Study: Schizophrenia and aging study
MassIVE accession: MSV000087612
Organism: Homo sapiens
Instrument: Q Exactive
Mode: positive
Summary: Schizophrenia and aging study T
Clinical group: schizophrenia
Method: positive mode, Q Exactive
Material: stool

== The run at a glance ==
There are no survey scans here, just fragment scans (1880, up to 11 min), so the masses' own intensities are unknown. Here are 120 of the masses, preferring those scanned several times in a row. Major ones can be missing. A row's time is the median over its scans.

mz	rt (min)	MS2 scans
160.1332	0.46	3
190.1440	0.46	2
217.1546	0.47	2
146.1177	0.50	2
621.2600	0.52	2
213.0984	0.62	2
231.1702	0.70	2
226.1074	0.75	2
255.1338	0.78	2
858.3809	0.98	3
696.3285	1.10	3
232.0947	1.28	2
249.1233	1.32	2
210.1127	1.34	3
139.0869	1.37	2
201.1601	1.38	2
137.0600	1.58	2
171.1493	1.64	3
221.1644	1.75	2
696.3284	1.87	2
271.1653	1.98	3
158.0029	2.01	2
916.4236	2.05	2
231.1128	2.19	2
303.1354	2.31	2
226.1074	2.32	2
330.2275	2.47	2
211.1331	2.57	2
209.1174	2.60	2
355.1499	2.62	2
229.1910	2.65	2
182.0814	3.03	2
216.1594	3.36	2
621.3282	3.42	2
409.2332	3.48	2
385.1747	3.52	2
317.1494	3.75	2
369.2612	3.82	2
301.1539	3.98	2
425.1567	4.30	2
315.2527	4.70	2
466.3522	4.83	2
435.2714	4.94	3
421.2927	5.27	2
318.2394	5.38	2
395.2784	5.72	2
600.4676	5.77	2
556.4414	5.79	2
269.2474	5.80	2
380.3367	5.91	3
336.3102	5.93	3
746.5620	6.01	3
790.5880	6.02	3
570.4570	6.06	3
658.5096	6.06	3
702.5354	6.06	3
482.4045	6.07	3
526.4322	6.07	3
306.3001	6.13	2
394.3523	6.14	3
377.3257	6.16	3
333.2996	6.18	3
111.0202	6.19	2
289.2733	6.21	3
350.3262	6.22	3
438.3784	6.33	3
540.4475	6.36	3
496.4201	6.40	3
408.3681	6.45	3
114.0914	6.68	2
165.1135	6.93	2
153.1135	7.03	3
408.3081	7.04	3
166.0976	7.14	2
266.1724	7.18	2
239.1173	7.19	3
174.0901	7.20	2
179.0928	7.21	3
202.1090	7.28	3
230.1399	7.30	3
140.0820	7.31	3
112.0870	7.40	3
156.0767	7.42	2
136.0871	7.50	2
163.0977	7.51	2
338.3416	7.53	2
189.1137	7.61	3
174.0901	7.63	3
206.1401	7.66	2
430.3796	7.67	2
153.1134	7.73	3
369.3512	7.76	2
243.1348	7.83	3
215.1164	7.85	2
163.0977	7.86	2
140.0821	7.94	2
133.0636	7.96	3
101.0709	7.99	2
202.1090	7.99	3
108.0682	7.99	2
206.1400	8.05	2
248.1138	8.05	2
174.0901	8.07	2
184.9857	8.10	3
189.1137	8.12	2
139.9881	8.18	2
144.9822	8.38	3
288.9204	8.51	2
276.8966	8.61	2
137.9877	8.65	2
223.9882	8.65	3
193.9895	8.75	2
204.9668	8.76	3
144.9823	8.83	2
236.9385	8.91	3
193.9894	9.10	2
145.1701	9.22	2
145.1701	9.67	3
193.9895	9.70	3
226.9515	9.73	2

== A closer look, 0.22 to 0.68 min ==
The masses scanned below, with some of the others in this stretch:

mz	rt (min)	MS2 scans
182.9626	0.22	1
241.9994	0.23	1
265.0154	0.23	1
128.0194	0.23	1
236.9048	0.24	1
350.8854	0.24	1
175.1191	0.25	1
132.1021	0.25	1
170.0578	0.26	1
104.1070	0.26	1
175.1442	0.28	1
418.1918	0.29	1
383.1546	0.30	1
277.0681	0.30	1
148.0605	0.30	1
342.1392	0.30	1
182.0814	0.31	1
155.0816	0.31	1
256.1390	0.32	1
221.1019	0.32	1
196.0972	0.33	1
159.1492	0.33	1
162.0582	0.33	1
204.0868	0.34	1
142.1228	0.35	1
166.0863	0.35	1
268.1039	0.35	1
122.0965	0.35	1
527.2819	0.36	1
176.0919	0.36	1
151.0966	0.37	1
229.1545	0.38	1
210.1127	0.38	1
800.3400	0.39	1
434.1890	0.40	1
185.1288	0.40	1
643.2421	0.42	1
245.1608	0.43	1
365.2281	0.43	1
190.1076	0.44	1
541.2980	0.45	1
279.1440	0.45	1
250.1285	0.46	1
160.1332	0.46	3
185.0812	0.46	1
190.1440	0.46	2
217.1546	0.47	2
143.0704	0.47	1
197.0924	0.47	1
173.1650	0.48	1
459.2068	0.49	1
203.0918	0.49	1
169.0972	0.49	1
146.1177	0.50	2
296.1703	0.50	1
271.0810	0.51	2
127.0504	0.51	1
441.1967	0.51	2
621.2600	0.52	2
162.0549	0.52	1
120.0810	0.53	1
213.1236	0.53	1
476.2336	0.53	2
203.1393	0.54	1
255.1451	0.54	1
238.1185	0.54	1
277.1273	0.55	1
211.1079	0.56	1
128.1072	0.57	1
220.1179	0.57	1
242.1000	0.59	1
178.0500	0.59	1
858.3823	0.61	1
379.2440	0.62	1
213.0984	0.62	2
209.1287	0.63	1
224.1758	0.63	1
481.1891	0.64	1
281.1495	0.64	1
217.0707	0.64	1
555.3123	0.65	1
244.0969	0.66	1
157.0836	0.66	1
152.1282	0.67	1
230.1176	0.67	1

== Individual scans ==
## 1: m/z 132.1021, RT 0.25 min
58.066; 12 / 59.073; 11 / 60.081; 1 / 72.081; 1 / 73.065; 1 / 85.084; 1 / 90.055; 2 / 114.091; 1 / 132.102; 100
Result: Composition C6H14NO2+; not identified further. Confidence 1.00.
Peak formulas, by exact mass:
- 58.066 C3H8N+ (C3H6O2 lost)
- 60.081 C3H10N+ (C3H4O2 lost)
- 72.081 C4H10N+ (C2H4O2 lost)
- 73.065 C4H9O+ (C2H5NO lost)
- 90.055 C3H8NO2+ (C3H6 lost)
- 114.091 C6H12NO+ (H2O lost)
- 132.102 C6H14NO2+ (precursor)

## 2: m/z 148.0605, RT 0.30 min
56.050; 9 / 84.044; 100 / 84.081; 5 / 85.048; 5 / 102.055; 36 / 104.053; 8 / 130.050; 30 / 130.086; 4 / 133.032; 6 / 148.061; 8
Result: [M+H]+, C5H9NO4, NC(CCC(=O)O)C(=O)O, glutamic acid [level 2].
Peak formulas, by exact mass:
- 56.050 C3H6N+ (C2H4O4 lost)
- 84.044 C4H6NO+ (CH2O2 + H2O lost)
- 102.055 C4H8NO2+ (CH2O2 lost)
- 130.050 C5H8NO3+ (H2O lost)
- 148.061 C5H10NO4+ (precursor)

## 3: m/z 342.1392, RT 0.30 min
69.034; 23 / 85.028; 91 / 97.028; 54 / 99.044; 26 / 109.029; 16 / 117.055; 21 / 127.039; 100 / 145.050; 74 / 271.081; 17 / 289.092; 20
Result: Ion C12H24NO10+, likely [M+NH4]+ of C12H20O10; structure open. Confidence 0.97.
Peak formulas, by exact mass:
- 69.034 C4H5O+
- 85.028 C4H5O2+
- 97.028 C5H5O2+
- 99.044 C5H7O2+
- 109.029 C6H5O2+
- 117.055 C5H9O3+
- 127.039 C6H7O3+
- 145.050 C6H9O4+ (C6H15NO6 lost)
- 271.081 C12H15O7+
- 289.092 C12H17O8+ (2 H2O + NH3 lost)

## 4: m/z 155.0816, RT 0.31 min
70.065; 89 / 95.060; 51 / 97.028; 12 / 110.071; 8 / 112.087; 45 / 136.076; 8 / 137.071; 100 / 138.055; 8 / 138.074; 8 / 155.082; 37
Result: Ion C7H11N2O2+, likely [M+H]+ of C7H10N2O2; structure open. Confidence 0.84.
Peak formulas, by exact mass:
- 70.065 C4H8N+ (C3H3NO2 lost)
- 95.060 C5H7N2+ (C2H4O2 lost)
- 97.028 C5H5O2+ (C2H6N2 lost)
- 137.071 C7H9N2O+ (H2O lost)
- 138.055 C7H8NO2+ (NH3 lost)
- 155.082 C7H11N2O2+ (precursor)

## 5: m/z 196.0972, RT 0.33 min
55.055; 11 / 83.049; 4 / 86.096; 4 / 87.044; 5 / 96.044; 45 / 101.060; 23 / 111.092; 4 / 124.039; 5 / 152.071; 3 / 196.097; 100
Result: Composition C10H14NO3+; not identified further. Confidence 0.99.
Structure candidates for C10H13NO3 [M+H]+, most likely first:
- 5-(4-oxo-1-pyridinyl)pentanoic acid, O=C(O)CCCCn1ccc(=O)cc1 0.14
- O=C([O-])CCCC[n+]1cccc(O)c1 (in silico) 0.03
- other 0.83
Peak formulas, by exact mass:
- 55.055 C4H7+ (C6H7NO3 lost)
- 83.049 C5H7O+ (C5H7NO2 lost)
- 87.044 C4H7O2+ (C6H7NO lost)
- 96.044 C5H6NO+ (C5H8O2 lost)
- 101.060 C5H9O2+ (C5H5NO lost)
- 124.039 C6H6NO2+ (C4H8O lost)
- 152.071 C8H10NO2+ (C2H4O lost)
- 196.097 C10H14NO3+ (precursor)

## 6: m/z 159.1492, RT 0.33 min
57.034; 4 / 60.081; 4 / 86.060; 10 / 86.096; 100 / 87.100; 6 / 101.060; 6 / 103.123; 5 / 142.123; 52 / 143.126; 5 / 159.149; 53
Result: C3:0 Cadaverine, C8H18N2O, [M+H]+, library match (level 2). SMILES CCC(=O)NCCCCCN.
Peak formulas, by exact mass:
- 57.034 C3H5O+ (C5H14N2 lost)
- 60.081 C3H10N+ (C5H9NO lost)
- 86.060 C4H8NO+ from *CNC(=O)CC
- 86.096 C5H12N+ from *CCCCCN
- 103.123 C5H15N2+ from *NCCCCCN
- 142.123 C8H16NO+ (NH3 lost)
- 159.149 C8H19N2O+ (precursor)

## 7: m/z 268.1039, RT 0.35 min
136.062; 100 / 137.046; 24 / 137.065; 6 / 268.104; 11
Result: C10H13N5O4, seen as [M+H]+; assigned to Adenosine, Nc1ncnc2c1ncn2C1OC(CO)C(O)C1O. Confidence 0.92.
Structure candidates for C10H13N5O4 [M+H]+, most likely first:
- Adenosine, Nc1ncnc2c1ncn2C1OC(CO)C(O)C1O 0.92
- other 0.08
Peak formulas, by exact mass:
- 136.062 C5H6N5+ protonated adenine
- 137.046 C5H5N4O+ (C5H9NO3 lost)
- 268.104 C10H14N5O4+ (precursor)

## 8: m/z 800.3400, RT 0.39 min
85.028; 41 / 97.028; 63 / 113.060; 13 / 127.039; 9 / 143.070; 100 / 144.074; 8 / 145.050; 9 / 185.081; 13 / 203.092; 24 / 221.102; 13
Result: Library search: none. Formula: undetermined. By mass alone: 145.050 C6H9O4+, 143.070 C7H11O3+, 127.039 C6H7O3+, 113.060 C6H9O2+, 97.028 C5H5O2+, 85.028 C4H5O2+.

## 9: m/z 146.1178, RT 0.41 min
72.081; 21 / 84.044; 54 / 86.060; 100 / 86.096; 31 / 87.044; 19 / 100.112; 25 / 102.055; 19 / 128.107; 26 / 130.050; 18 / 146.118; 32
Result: Composition C7H16NO2+; not identified further. Confidence 0.99.
Peak formulas, by exact mass:
- 72.081 C4H10N+ (C3H6O2 lost)
- 84.044 C4H6NO+
- 86.060 C4H8NO+ (C3H8O lost)
- 86.096 C5H12N+ (C2H4O2 lost)
- 87.044 C4H7O2+ (C3H9N lost)
- 100.112 C6H14N+ (CH2O2 lost)
- 102.055 C4H8NO2+ (C3H8 lost)
- 128.107 C7H14NO+ (H2O lost)
- 146.118 C7H16NO2+ (precursor)

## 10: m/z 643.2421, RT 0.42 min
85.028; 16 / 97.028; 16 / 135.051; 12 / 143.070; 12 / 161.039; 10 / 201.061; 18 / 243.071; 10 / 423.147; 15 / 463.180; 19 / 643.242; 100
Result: Ion C24H44NaO18+, likely [M+Na]+ of C24H44O18; structure open. Confidence 0.83. Class: Organooxygen compounds. Another ion of the same compound would help confirm this.
Peak formulas, by exact mass:
- 85.028 C4H5O2+
- 97.028 C5H5O2+
- 143.070 C7H11O3+
- 201.061 C5H13O8+
- 243.071 C7H15O9+
- 423.147 C15H28NaO12+
- 463.180 C18H32NaO12+ (C6H12O6 lost)
- 643.242 C24H44NaO18+ (precursor)

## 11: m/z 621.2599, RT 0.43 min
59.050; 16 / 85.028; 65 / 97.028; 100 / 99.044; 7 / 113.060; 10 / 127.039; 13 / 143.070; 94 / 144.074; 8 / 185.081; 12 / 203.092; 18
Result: Ion formula probably C24H45O18+. Confidence 0.81.
Peak formulas, by exact mass:
- 59.050 C3H7O+
- 85.028 C4H5O2+
- 97.028 C5H5O2+
- 99.044 C5H7O2+
- 113.060 C6H9O2+
- 127.039 C6H7O3+
- 143.070 C7H11O3+
- 185.081 C9H13O4+
- 203.092 C9H15O5+

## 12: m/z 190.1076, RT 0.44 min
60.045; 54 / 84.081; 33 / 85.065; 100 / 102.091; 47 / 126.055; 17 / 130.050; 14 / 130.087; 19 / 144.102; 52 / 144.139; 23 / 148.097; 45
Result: Composition C8H16NO4+; not identified further. Confidence 1.00. Class: Carboxylic acids and derivatives.
Peak formulas, by exact mass:
- 60.045 C2H6NO+ (C6H10O3 lost)
- 84.081 C5H10N+ (C3H6O4 lost)
- 85.065 C5H9O+ (C3H7NO3 lost)
- 102.091 C5H12NO+ (C3H4O3 lost)
- 126.055 C6H8NO2+
- 130.050 C5H8NO3+ (C3H8O lost)
- 130.087 C6H12NO2+ (C2H4O2 lost)
- 144.102 C7H14NO2+ (CH2O2 lost)
- 148.097 C6H14NO3+ (C2H2O lost)

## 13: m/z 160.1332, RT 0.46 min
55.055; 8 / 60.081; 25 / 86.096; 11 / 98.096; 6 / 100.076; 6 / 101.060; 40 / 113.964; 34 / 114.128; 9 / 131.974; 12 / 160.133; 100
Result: Composition C8H18NO2+; not identified further. Confidence 0.99.
Peak formulas, by exact mass:
- 55.055 C4H7+ (C4H11NO2 lost)
- 60.081 C3H10N+ (C5H8O2 lost)
- 86.096 C5H12N+ (C3H6O2 lost)
- 98.096 C6H12N+ (C2H6O2 lost)
- 100.076 C5H10NO+ (C3H8O lost)
- 101.060 C5H9O2+ (C3H9N lost)
- 114.128 C7H16N+ (CH2O2 lost)
- 160.133 C8H18NO2+ (precursor)

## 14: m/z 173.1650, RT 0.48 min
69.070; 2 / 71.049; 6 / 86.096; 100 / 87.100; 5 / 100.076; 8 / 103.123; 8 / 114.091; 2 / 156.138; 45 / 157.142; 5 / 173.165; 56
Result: Ion C9H21N2O+, likely [M+H]+ of C9H20N2O; structure open. Confidence 0.99.
Structure candidates for C9H20N2O [M+H]+, most likely first:
- N-(5-aminopentyl)butanamide, CCCC(=O)NCCCCCN (in silico) 0.11
- N-(5-aminopentyl)-2-methylpropanamide, CC(C)C(=O)NCCCCCN 0.05
- other 0.84
Peak formulas, by exact mass:
- 71.049 C4H7O+ (C5H14N2 lost)
- 86.096 C5H12N+ (C4H9NO lost)
- 100.076 C5H10NO+ (C4H11N lost)
- 103.123 C5H15N2+ (C4H6O lost)
- 156.138 C9H18NO+ (NH3 lost)
- 173.165 C9H21N2O+ (precursor)

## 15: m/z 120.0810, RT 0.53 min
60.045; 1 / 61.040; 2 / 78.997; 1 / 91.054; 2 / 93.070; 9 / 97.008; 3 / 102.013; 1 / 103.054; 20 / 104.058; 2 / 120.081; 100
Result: Composition C8H10N+; not identified further. Confidence 1.00.
Peak formulas, by exact mass:
- 91.054 C7H7+ (CH3N lost)
- 93.070 C7H9+ (HCN lost)
- 103.054 C8H7+ (NH3 lost)
- 120.081 C8H10N+ (precursor)

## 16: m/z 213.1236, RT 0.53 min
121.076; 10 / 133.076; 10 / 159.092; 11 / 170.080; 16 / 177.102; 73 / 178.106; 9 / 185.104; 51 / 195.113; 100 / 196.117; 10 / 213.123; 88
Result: Ion C10H17N2O3+, likely [M+H]+ of C10H16N2O3; structure open. Confidence 0.98.
Structure candidates for C10H16N2O3 [M+H]+, most likely first:
- OCCc1cnc(CCO)c(CCO)n1 (in silico) 0.16
- other 0.84
Peak formulas, by exact mass:
- 121.076 C7H9N2+ (C3H8O3 lost)
- 133.076 C8H9N2+
- 159.092 C10H11N2+ (3 H2O lost)
- 177.102 C10H13N2O+ (2 H2O lost)
- 195.113 C10H15N2O2+ (H2O lost)
- 213.123 C10H17N2O3+ (precursor)

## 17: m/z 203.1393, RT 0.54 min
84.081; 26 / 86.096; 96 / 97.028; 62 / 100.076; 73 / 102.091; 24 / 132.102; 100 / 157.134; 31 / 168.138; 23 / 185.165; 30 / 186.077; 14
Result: Ion C9H19N2O3+, likely [M+H]+ of C9H18N2O3; structure open. Confidence 1.00.
Structure candidates for C9H18N2O3 [M+H]+, most likely first:
- Ala-Leu, CC(C)CC(NC(=O)C(C)N)C(=O)O 0.27
- Ala-Ile, CCC(C)C(NC(=O)C(C)N)C(=O)O 0.09
- other 0.64
Peak formulas, by exact mass:
- 84.081 C5H10N+ (C4H9NO3 lost)
- 86.096 C5H12N+ (C4H7NO3 lost)
- 97.028 C5H5O2+
- 100.076 C5H10NO+ (C4H9NO2 lost)
- 102.091 C5H12NO+ (C4H7NO2 lost)
- 132.102 C6H14NO2+ (C3H5NO lost)
- 157.134 C8H17N2O+ (CH2O2 lost)

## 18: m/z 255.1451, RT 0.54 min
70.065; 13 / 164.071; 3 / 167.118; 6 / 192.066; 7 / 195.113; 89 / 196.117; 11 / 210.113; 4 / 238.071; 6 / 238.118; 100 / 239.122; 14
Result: Ion C11H19N4O3+, likely [M+H]+ of C11H18N4O3; structure open. Confidence 0.77.
Structure candidates for C11H18N4O3 [M+H]+, most likely first:
- NC(=O)NCCCC1NC(=O)C2CCCN2C1=O (in silico) 0.22
- other 0.78
Peak formulas, by exact mass:
- 70.065 C4H8N+ (C7H11N3O3 lost)
- 167.118 C9H15N2O+ (C2H4N2O2 lost)
- 195.113 C10H15N2O2+ (CH4N2O lost)
- 238.118 C11H16N3O3+ (NH3 lost)

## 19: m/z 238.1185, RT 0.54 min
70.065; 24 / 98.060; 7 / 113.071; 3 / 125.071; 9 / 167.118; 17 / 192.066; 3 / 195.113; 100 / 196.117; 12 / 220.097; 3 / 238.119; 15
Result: Appears at about the same time as scan 18, and together they fit one molecule, C11H18N4O3, as [M+H]+ there and [M+H-NH3]+ here. That would make the ion C11H16N3O3+.
Peak formulas, by exact mass:
- 70.065 C4H8N+ (C7H8N2O3 lost)
- 98.060 C5H8NO+ (C6H8N2O2 lost)
- 125.071 C6H9N2O+ (C5H7NO2 lost)
- 167.118 C9H15N2O+ (C2HNO2 lost)
- 195.113 C10H15N2O2+ (HNCO lost)
- 238.119 C11H16N3O3+ (precursor)

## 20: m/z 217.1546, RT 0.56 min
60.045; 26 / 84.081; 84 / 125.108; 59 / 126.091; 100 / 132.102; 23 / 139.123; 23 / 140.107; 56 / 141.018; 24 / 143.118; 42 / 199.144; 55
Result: Ion C10H21N2O3+, likely [M+H]+ of C10H20N2O3; structure open. Confidence 0.84. Class: Carboxylic acids and derivatives.
Peak formulas, by exact mass:
- 60.045 C2H6NO+ (C8H15NO2 lost)
- 84.081 C5H10N+ (C5H11NO3 lost)
- 125.108 C7H13N2+ (C3H8O3 lost)
- 126.091 C7H12NO+ (C3H9NO2 lost)
- 132.102 C6H14NO2+ (C4H7NO lost)
- 139.123 C8H15N2+ (C2H6O3 lost)
- 140.107 C8H14NO+ (C2H7NO2 lost)
- 143.118 C7H15N2O+ (C3H6O2 lost)
- 199.144 C10H19N2O2+ (H2O lost)

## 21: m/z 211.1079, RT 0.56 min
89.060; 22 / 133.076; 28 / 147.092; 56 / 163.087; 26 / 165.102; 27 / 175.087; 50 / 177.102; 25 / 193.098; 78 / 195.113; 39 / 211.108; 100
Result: Ion C10H15N2O3+, likely [M+H]+ of C10H14N2O3; structure open. Confidence 0.77.
Peak formulas, by exact mass:
- 89.060 C4H9O2+ (C6H6N2O lost)
- 133.076 C8H9N2+ (C2H6O3 lost)
- 147.092 C9H11N2+ (CH2O2 + H2O lost)
- 163.087 C9H11N2O+ (CH4O2 lost)
- 165.102 C9H13N2O+ (CH2O2 lost)
- 175.087 C10H11N2O+ (2 H2O lost)
- 193.098 C10H13N2O2+ (H2O lost)
- 211.108 C10H15N2O3+ (precursor)

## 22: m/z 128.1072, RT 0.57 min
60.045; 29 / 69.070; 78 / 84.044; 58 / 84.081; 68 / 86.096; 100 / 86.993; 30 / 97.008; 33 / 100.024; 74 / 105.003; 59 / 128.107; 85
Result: Composition C7H14NO+; not identified further. Confidence 0.99.
Peak formulas, by exact mass:
- 60.045 C2H6NO+ (C5H8 lost)
- 69.070 C5H9+ (C2H5NO lost)
- 84.044 C4H6NO+ (C3H8 lost)
- 84.081 C5H10N+ (C2H4O lost)
- 86.096 C5H12N+ (C2H2O lost)
- 128.107 C7H14NO+ (precursor)

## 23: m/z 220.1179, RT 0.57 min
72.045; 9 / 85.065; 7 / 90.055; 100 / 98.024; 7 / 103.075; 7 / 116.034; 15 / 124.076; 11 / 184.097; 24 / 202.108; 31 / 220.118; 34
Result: [M+H]+, C9H17NO5, CC(C)(CO)C(O)C(=O)NCCC(=O)O, pantothenic acid [level 2].
Peak formulas, by exact mass:
- 72.045 C3H6NO+ (C6H12O4 lost)
- 85.065 C5H9O+ (C4H9NO4 lost)
- 90.055 C3H8NO2+ (C6H10O3 lost)
- 98.024 C4H4NO2+
- 103.075 C5H11O2+ from *C(O)C(C)(C)CO
- 116.034 C4H6NO3+ from *C(=O)NCCC(=O)O
- 124.076 C7H10NO+
- 184.097 C9H14NO3+ (2 H2O lost)
- 202.108 C9H16NO4+ (H2O lost)
- 220.118 C9H18NO5+ (precursor)

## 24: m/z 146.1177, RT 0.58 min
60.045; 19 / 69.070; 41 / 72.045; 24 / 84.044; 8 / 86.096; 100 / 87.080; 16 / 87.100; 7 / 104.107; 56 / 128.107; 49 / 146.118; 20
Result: Composition C7H16NO2+; not identified further. Confidence 1.00.
Peak formulas, by exact mass:
- 60.045 C2H6NO+ (C5H10O lost)
- 69.070 C5H9+ (C2H7NO2 lost)
- 72.045 C3H6NO+ (C4H10O lost)
- 84.044 C4H6NO+
- 86.096 C5H12N+ (C2H4O2 lost)
- 87.080 C5H11O+ (C2H5NO lost)
- 104.107 C5H14NO+ (C2H2O lost)
- 128.107 C7H14NO+ (H2O lost)
- 146.118 C7H16NO2+ (precursor)

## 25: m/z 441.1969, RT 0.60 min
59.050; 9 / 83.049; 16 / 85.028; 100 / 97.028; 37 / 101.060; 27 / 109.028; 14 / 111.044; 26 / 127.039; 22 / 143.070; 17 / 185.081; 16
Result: Composition C18H33O12+; not identified further. Confidence 0.98.
Peak formulas, by exact mass:
- 59.050 C3H7O+
- 83.049 C5H7O+
- 85.028 C4H5O2+
- 97.028 C5H5O2+
- 101.060 C5H9O2+
- 109.028 C6H5O2+
- 111.044 C6H7O2+
- 127.039 C6H7O3+
- 143.070 C7H11O3+
- 185.081 C9H13O4+

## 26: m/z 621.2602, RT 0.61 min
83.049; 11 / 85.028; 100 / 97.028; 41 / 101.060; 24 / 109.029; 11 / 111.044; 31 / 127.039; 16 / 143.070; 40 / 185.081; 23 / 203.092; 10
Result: Composition C24H45O18+; not identified further. Confidence 0.90.
Peak formulas, by exact mass:
- 83.049 C5H7O+
- 85.028 C4H5O2+
- 97.028 C5H5O2+
- 101.060 C5H9O2+
- 109.029 C6H5O2+
- 111.044 C6H7O2+
- 127.039 C6H7O3+
- 143.070 C7H11O3+
- 185.081 C9H13O4+
- 203.092 C9H15O5+

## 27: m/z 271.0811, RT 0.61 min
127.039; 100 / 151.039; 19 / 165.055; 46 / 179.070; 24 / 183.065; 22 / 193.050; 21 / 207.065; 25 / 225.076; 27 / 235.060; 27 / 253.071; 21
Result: Formula only (level 4): C12H14O7, [M+H]+.
Peak formulas, by exact mass:
- 127.039 C6H7O3+ (C6H8O4 lost)
- 151.039 C8H7O3+ (C4H8O4 lost)
- 165.055 C9H9O3+ (C3H6O4 lost)
- 179.070 C10H11O3+ (C2H4O4 lost)
- 183.065 C9H11O4+ (C3H4O3 lost)
- 193.050 C10H9O4+ (C2H6O3 lost)
- 207.065 C11H11O4+ (CH2O2 + H2O lost)
- 225.076 C11H13O5+ (CH2O2 lost)
- 235.060 C12H11O5+ (2 H2O lost)
- 253.071 C12H13O6+ (H2O lost)

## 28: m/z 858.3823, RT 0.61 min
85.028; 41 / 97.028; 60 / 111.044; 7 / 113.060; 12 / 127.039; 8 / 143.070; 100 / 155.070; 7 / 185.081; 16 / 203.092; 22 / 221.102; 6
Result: Ion formula probably C33H64NO24+. Confidence 0.58.
Peak formulas, by exact mass:
- 85.028 C4H5O2+
- 97.028 C5H5O2+
- 111.044 C6H7O2+
- 113.060 C6H9O2+
- 127.039 C6H7O3+
- 143.070 C7H11O3+
- 155.070 C8H11O3+
- 185.081 C9H13O4+
- 203.092 C9H15O5+
- 221.102 C9H17O6+

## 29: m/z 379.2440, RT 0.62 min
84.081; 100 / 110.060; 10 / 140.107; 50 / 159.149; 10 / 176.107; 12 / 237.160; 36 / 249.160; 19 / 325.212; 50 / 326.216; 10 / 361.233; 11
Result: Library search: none. Ranked ion formulas (unconfirmed): C17H35N2O7+ 0.51. The first would be C17H34N2O7 as [M+H]+. Assuming C17H35N2O7+: assigned product ions: 361.233 C17H33N2O6+, 325.212 C17H29N2O4+, 249.160 C14H21N2O2+, 176.107 C11H14NO+, 159.149 C8H19N2O+, 140.107 C8H14NO+, 110.060 C6H8NO+, 84.081 C5H10N+. Mass differences fit H2O to 361.233, 3 H2O to 325.212.

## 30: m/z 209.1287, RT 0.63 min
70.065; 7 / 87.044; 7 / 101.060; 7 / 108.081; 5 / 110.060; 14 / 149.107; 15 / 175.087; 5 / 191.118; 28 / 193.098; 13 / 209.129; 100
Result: Ion formula probably C11H17N2O2+. Confidence 0.78.
Peak formulas, by exact mass:
- 70.065 C4H8N+ (C7H9NO2 lost)
- 87.044 C4H7O2+ (C7H10N2 lost)
- 101.060 C5H9O2+ (C6H8N2 lost)
- 108.081 C7H10N+ (C4H7NO2 lost)
- 110.060 C6H8NO+ (C5H9NO lost)
- 149.107 C9H13N2+ (C2H4O2 lost)
- 175.087 C10H11N2O+
- 191.118 C11H15N2O+ (H2O lost)
- 193.098 C10H13N2O2+ (CH4 lost)
- 209.129 C11H17N2O2+ (precursor)

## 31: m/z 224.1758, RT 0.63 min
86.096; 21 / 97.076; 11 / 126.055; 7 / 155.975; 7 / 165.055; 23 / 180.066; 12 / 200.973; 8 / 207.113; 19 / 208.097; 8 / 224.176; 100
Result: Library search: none. Formula: undetermined. By mass alone: 97.076 C5H9N2+, 86.096 C5H12N+. Commonly read as 86.096 (leucine or isoleucine immonium), though other structures fit.

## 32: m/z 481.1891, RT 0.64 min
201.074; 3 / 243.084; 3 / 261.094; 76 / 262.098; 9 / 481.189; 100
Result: Ion C18H34NaO13+, likely [M+Na]+ of C18H34O13; structure open. Confidence 0.94.
Peak formulas, by exact mass:
- 261.094 C9H18NaO7+
- 481.189 C18H34NaO13+ (precursor)

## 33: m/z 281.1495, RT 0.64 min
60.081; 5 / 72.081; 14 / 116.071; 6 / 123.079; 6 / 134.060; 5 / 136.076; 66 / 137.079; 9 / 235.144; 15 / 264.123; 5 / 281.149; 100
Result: Composition C14H21N2O4+; not identified further. Confidence 1.00.
Peak formulas, by exact mass:
- 60.081 C3H10N+
- 72.081 C4H10N+
- 116.071 C5H10NO2+ (C9H11NO2 lost)
- 134.060 C8H8NO+ (C6H13NO3 lost)
- 136.076 C8H10NO+ (C6H11NO3 lost)
- 235.144 C13H19N2O2+ (CH2O2 lost)
- 264.123 C14H18NO4+ (NH3 lost)
- 281.149 C14H21N2O4+ (precursor)

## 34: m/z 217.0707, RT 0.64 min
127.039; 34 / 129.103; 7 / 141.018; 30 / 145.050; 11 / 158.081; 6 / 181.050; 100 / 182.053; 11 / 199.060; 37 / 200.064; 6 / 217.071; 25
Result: Ion C9H13O6+, likely [M+H]+ of C9H12O6; structure open. Confidence 0.89.
Structure candidates for C9H12O6 [M+H]+, most likely first:
- CC1(C)OC2=C(O1)C(C(O)CO)OC2=O 0.08
- O=C1OC(C(O)CO)C2=C1OCCCO2 0.04
- other 0.88
Peak formulas, by exact mass:
- 127.039 C6H7O3+ (C3H6O3 lost)
- 141.018 C6H5O4+ (C3H8O2 lost)
- 145.050 C6H9O4+ (C3H4O2 lost)
- 181.050 C9H9O4+ (2 H2O lost)
- 199.060 C9H11O5+ (H2O lost)
- 217.071 C9H13O6+ (precursor)

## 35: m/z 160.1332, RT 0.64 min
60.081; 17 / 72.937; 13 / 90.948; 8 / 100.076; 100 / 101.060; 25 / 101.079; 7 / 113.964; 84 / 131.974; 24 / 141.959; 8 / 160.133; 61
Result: Composition C8H18NO2+; not identified further. Confidence 0.99.
Peak formulas, by exact mass:
- 60.081 C3H10N+ (C5H8O2 lost)
- 100.076 C5H10NO+ (C3H8O lost)
- 101.060 C5H9O2+ (C3H9N lost)
- 160.133 C8H18NO2+ (precursor)

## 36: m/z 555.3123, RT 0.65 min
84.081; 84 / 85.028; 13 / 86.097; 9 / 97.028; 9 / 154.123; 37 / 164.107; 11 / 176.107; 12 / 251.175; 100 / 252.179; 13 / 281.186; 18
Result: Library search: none. Ranked ion formulas (unconfirmed): C24H47N2O12+ 0.67. Assuming C24H47N2O12+: fragments: 281.186 C15H25N2O3+, 251.175 C14H23N2O2+, 176.107 C11H14NO+, 164.107 C10H14NO+, 154.123 C9H16NO+, 97.028 C5H5O2+, 86.097 C5H12N+, 85.028 C4H5O2+, 84.081 C5H10N+.

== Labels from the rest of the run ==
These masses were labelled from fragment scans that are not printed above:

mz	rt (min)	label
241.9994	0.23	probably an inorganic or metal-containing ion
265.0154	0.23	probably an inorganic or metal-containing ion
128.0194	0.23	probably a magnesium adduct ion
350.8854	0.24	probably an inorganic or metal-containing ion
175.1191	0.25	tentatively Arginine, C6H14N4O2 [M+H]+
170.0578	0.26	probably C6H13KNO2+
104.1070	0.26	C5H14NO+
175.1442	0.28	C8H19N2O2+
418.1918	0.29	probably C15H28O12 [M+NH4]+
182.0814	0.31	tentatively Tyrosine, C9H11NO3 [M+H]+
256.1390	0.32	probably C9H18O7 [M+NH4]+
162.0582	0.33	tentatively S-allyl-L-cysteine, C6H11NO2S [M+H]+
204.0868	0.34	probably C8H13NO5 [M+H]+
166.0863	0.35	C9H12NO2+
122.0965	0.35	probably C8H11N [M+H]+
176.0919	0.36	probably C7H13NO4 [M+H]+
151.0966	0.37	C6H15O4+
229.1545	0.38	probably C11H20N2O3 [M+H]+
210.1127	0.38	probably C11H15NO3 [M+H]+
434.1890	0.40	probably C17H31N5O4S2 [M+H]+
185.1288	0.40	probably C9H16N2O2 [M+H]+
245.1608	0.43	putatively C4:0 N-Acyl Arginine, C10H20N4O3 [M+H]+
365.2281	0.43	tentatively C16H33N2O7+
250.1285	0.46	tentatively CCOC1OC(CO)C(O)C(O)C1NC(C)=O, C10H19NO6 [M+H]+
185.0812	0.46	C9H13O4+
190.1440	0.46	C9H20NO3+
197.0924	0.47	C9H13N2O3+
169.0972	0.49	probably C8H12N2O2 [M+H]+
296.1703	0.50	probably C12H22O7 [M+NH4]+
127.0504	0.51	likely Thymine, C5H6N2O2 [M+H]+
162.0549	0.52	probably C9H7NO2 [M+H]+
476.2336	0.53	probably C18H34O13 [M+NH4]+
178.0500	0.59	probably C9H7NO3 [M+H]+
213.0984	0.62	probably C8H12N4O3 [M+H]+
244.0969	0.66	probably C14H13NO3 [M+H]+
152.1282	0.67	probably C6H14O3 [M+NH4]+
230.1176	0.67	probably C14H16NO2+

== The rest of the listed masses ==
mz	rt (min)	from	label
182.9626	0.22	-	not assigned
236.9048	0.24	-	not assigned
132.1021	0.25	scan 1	C6H14NO2+
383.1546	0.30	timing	probably [M+H-H2O]+ of the molecule that gives 418.1918 (C15H28O12)
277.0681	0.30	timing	probably [M+K]+ of the molecule that gives 256.1390 (C9H18O7)
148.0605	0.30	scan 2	putatively glutamic acid, C5H9NO4 [M+H]+
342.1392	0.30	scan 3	probably C12H20O10 [M+NH4]+
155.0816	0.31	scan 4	probably C7H10N2O2 [M+H]+
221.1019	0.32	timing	probably [M+H-H2O]+ of the molecule that gives 256.1390 (C9H18O7)
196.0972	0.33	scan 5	C10H14NO3+
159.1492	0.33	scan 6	putatively C3:0 Cadaverine, C8H18N2O [M+H]+
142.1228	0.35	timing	probably [M+H-NH3]+ of the molecule that gives 159.1492 (putatively C3:0 Cadaverine)
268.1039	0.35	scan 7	Adenosine, C10H13N5O4 [M+H]+
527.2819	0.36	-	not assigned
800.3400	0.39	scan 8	not assigned
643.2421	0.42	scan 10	probably C24H44O18 [M+Na]+
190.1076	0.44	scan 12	C8H16NO4+
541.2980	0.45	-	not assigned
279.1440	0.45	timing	probably [M+H]+ of the molecule that gives 296.1703 (C12H22O7)
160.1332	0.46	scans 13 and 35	C8H18NO2+
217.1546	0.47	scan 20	probably C10H20N2O3 [M+H]+
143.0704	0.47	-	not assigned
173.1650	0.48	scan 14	probably C9H20N2O [M+H]+
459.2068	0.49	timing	probably [M+H]+ of the molecule that gives 476.2336 (C18H34O13)
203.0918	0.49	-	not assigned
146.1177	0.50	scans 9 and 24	C7H16NO2+
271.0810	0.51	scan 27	probably C12H14O7 [M+H]+
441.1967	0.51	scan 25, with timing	probably [M+H-H2O]+ of the molecule that gives 476.2336 (C18H34O13)
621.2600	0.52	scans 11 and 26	tentatively C24H45O18+
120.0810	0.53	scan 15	C8H10N+
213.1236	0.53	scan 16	probably C10H16N2O3 [M+H]+
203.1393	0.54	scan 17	probably C9H18N2O3 [M+H]+
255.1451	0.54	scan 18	probably C11H18N4O3 [M+H]+
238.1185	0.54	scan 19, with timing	probably [M+H-NH3]+ of the molecule that gives 255.1451 (C11H18N4O3)
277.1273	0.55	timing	probably [M+Na]+ of the molecule that gives 255.1451 (C11H18N4O3)
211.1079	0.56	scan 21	probably C10H14N2O3 [M+H]+
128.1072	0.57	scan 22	C7H14NO+
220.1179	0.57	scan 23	putatively pantothenic acid, C9H17NO5 [M+H]+
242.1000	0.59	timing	probably [M+Na]+ of the molecule that gives 220.1179 (putatively pantothenic acid)
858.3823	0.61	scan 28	tentatively C33H64NO24+
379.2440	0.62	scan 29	not assigned
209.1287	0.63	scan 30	tentatively C11H17N2O2+
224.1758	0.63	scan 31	not assigned
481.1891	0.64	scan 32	probably C18H34O13 [M+Na]+
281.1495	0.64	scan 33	C14H21N2O4+
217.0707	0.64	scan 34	probably C9H12O6 [M+H]+
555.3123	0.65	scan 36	not assigned
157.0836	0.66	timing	probably [M+Na]+ of the molecule that gives 152.1282 (C6H14O3)

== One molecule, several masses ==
- At 0.29 min, 2 masses probably come from one molecule, C15H28O12: 418.1918 [M+NH4]+ and 383.1546 [M+H-H2O]+.
- At 0.32 min, 3 masses probably come from one molecule, C9H18O7: 256.1390 [M+NH4]+, 277.0681 [M+K]+ and 221.1019 [M+H-H2O]+.
- At 0.33 min, 2 masses probably come from one molecule, putatively C3:0 Cadaverine (C8H18N2O): 159.1492 [M+H]+ and 142.1228 [M+H-NH3]+.
- At 0.50 min, 2 masses probably come from one molecule, C12H22O7: 296.1703 [M+NH4]+ and 279.1440 [M+H]+.
- At 0.53 min, 3 masses probably come from one molecule, C18H34O13: 476.2336 [M+NH4]+, 459.2068 [M+H]+ and 441.1967 [M+H-H2O]+.
- At 0.54 min, 3 masses probably come from one molecule, C11H18N4O3: 255.1451 [M+H]+, 277.1273 [M+Na]+ and 238.1185 [M+H-NH3]+.
- At 0.57 min, 2 masses probably come from one molecule, putatively pantothenic acid (C9H17NO5): 220.1179 [M+H]+ and 242.1000 [M+Na]+.
- At 0.67 min, 2 masses probably come from one molecule, C6H14O3: 152.1282 [M+NH4]+ and 157.0836 [M+Na]+.